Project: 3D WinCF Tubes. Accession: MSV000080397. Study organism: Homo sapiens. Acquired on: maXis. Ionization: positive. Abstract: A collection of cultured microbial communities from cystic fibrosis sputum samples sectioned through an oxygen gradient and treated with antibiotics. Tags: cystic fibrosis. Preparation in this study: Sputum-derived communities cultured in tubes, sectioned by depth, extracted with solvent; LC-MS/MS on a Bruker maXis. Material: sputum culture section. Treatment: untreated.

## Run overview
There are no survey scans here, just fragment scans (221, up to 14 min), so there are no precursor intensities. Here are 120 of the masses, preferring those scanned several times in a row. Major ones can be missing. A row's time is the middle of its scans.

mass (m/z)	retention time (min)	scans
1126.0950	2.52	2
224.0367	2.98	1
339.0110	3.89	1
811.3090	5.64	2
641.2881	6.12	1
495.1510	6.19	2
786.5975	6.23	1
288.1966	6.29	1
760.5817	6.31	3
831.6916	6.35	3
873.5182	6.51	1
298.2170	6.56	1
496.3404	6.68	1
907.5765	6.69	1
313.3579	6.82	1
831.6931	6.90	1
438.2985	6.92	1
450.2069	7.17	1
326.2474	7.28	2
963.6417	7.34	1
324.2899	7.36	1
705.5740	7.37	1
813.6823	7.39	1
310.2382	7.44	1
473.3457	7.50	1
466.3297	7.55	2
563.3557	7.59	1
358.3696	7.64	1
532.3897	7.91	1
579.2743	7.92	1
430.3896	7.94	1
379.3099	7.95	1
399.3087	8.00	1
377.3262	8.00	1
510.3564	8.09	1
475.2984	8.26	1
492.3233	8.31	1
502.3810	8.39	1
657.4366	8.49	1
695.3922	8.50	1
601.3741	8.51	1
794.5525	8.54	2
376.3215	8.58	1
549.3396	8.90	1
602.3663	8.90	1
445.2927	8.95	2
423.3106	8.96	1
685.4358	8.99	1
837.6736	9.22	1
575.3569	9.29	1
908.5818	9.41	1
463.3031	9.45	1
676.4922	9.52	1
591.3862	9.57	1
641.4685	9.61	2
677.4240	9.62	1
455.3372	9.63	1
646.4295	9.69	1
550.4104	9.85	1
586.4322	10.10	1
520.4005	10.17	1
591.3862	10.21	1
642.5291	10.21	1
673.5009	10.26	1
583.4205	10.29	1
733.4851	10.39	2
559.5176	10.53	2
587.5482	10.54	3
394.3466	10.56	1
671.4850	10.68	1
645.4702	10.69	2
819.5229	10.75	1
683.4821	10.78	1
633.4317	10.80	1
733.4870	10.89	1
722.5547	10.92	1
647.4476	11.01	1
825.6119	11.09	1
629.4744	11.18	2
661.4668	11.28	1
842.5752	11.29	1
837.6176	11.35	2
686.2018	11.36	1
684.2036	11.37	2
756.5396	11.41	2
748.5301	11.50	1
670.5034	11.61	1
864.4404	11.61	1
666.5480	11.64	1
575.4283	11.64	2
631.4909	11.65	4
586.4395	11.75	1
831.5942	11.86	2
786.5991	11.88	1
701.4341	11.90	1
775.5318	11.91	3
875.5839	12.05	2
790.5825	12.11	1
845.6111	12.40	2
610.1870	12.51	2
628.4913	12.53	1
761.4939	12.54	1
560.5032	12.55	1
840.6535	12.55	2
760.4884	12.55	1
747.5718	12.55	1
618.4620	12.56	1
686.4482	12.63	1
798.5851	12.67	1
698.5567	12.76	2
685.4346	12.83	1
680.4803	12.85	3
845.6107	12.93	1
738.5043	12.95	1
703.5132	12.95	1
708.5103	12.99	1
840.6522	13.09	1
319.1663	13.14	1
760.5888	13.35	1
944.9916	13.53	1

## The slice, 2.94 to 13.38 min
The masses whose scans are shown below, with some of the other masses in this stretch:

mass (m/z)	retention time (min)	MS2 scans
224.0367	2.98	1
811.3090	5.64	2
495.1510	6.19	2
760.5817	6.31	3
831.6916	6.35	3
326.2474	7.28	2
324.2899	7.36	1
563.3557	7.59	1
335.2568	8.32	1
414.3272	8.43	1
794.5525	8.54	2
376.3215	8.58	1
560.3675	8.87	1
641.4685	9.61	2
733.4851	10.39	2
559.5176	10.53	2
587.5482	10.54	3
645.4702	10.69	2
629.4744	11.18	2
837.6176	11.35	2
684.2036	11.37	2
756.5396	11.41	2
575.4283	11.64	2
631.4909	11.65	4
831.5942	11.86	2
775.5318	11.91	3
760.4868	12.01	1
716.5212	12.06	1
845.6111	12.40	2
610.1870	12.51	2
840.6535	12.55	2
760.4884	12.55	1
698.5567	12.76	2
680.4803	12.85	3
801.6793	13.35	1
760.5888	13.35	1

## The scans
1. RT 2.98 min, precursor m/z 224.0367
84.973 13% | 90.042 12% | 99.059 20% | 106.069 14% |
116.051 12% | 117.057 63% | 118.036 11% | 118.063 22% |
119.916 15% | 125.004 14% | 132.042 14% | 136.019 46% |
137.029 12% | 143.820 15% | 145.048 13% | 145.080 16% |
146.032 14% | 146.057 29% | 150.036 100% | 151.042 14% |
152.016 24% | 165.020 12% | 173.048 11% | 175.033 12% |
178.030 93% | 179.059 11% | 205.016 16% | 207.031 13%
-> Likely formula C10H9NO3S ([M+H]+, ion C10H10NO3S+).

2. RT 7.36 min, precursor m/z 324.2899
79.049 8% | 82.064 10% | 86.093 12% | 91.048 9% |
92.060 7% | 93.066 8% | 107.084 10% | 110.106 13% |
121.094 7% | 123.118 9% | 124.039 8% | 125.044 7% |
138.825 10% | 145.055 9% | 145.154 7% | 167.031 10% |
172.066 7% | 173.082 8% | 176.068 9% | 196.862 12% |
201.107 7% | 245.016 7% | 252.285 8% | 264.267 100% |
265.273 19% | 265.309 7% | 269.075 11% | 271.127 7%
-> Ion formula C20H38NO2+; adduct and structure open.
Peaks:
- 82.064 C5H8N+
- 107.084 C8H11+
- 123.118 C9H15+
- 264.267 C18H34N+ loss of C2H4O2

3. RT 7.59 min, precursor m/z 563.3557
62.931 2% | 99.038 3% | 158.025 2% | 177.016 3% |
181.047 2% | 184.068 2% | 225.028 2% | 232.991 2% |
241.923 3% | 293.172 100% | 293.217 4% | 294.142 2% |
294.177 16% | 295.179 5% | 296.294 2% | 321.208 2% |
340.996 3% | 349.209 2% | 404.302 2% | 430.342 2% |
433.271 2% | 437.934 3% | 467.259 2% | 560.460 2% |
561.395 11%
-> Ion formula C30H52NaO8+; adduct and structure open.

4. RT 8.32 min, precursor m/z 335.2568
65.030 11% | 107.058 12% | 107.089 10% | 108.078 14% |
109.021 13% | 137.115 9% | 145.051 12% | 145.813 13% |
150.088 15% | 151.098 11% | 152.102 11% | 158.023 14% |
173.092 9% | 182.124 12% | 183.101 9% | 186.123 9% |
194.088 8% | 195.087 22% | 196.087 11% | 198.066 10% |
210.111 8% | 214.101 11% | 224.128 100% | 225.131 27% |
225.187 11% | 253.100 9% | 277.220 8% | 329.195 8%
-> Ion formula probably C21H35O3+. Some main peaks are unassigned, so the spectrum may be mixed.

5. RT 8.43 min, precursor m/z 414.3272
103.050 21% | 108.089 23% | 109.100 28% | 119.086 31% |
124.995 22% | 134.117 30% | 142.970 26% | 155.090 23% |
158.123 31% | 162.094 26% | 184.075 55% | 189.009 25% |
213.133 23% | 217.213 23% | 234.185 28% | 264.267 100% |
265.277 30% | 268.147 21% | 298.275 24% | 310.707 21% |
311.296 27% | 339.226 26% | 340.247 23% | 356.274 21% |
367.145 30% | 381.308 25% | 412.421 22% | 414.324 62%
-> By mass alone: 134.117 C6H16NO2+, 119.086 C9H11+. Formula: undetermined. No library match.

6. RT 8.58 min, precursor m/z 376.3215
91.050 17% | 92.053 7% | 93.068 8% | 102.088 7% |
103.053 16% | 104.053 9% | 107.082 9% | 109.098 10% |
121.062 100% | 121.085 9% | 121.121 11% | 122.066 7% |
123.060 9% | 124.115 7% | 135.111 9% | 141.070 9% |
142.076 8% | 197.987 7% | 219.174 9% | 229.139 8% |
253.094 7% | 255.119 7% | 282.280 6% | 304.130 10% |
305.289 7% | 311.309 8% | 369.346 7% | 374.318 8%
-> Ion formula C24H42NO2+; adduct and structure open. Some main peaks are unassigned, so the spectrum may be mixed.

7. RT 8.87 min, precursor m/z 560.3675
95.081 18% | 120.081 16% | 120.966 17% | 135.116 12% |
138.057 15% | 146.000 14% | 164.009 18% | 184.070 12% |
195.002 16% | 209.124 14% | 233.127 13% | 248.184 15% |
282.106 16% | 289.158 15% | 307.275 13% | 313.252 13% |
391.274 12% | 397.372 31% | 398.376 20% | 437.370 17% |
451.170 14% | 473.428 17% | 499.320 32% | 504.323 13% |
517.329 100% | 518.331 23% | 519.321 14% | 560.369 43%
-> Ion formula C27H56NNaO7P+; adduct and structure open.
Peaks:
- 120.081 C8H10N+
- 135.116 C10H15+
- 146.000 C4H5NO3P+
- 195.002 C3H9NaO6P+
- 248.184 C12H26NO4+
- 282.106 C8H22NNaO6P+
- 437.370 C24H54O4P+
- 517.329 C25H51NaO7P+ loss of C2H5N
- 560.369 precursor

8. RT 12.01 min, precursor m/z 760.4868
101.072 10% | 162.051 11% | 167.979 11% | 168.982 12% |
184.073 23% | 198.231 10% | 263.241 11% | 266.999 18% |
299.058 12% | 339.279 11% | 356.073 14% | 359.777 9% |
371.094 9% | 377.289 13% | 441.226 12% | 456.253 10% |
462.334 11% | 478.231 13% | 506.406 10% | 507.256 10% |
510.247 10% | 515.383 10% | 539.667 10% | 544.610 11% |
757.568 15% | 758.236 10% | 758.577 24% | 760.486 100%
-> Formula only (level 4): ion C43H71NO8P+; adduct uncertain.
Peaks:
- 478.231 C25H37NO6P+
- 760.486 precursor

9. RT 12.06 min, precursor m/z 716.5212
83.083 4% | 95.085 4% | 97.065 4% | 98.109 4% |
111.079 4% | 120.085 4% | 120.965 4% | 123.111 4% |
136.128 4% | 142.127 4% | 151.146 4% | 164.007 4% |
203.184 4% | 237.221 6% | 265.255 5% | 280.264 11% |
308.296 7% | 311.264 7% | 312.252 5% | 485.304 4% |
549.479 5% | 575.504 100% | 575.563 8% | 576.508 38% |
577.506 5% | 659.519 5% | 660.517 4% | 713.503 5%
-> [M+H]+ of PE 34:2, C39H74NO8P (rule-based lipid annotation).
Peaks:
- 151.146 C11H19+
- 237.221 C16H29O+
- 280.264 C18H34NO+
- 308.296 C20H38NO+
- 312.252 C18H34NO3+
- 575.504 C37H67O4+

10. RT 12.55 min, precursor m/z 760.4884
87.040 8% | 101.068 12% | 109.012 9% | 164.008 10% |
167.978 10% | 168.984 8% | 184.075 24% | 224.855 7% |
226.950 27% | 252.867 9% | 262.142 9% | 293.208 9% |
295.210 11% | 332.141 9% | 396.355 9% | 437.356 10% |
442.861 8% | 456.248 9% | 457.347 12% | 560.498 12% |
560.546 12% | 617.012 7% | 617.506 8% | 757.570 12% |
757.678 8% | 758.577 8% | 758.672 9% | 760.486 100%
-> Formula only (level 4): ion C43H71NO8P+; adduct uncertain.
Peaks:
- 109.012 C2H5O5+
- 262.142 C15H20NO3+
- 293.208 C18H29O3+
- 456.248 C23H39NO6P+
- 760.486 precursor

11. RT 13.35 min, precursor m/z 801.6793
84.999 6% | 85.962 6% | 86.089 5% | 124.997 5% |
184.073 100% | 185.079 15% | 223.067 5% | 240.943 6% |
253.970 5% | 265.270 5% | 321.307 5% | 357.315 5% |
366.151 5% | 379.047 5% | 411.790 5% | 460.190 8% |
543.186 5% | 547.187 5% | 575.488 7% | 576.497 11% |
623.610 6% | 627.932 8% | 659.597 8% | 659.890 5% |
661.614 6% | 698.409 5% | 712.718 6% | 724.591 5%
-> Level 3: SM 41:1;O2 | C46H93N2O6P | [M+H]+. Only the total of carbons and double bonds is known.
Peaks:
- 124.997 C4HN2O3+
- 357.315 C25H41O+
- 575.488 C32H68N2O4P+

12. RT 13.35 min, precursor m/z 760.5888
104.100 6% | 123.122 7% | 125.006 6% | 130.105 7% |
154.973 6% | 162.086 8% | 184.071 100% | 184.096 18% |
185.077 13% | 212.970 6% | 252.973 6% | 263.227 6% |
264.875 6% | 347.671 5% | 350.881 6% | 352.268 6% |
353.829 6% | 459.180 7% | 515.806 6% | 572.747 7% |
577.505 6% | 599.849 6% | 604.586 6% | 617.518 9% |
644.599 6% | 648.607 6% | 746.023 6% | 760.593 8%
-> phosphatidylcholine; PC 34:1; C42H82NO8P; [M+H]+.
Peaks:
- 154.973 C2H4O6P+
- 184.096 C9H14NO3+

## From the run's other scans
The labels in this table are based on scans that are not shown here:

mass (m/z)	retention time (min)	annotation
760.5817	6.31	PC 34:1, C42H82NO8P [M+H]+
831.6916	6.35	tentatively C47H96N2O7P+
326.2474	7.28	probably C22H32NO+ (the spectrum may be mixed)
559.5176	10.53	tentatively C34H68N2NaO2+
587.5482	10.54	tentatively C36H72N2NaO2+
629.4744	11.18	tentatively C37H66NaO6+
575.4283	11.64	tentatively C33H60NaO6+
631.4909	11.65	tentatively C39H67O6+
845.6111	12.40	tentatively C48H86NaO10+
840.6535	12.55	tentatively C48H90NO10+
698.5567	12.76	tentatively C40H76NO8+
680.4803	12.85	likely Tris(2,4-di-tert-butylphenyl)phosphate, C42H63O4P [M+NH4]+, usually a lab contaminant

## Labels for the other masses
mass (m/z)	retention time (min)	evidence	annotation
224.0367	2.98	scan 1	probably C10H9NO3S [M+H]+
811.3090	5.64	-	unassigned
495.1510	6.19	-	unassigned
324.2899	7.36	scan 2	C20H38NO2+
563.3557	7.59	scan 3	C30H52NaO8+
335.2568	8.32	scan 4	tentatively C21H35O3+ (the spectrum may be mixed)
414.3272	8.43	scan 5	unassigned
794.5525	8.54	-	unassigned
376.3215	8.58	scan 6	probably C24H42NO2+ (the spectrum may be mixed)
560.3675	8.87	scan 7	C27H56NNaO7P+
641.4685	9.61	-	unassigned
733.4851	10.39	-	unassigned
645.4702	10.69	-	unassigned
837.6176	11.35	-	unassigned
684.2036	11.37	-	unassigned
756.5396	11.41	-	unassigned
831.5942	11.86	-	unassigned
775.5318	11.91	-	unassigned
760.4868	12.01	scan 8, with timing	C43H71NO8P+, though it may just be [M+2Na-H]+ of the molecule that gives 716.5212 (PE 34:2)
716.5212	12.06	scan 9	PE 34:2, C39H74NO8P [M+H]+
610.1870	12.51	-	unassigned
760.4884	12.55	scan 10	C43H71NO8P+
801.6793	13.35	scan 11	SM 41:1;O2, C46H93N2O6P [M+H]+
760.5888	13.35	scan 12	PC 34:1, C42H82NO8P [M+H]+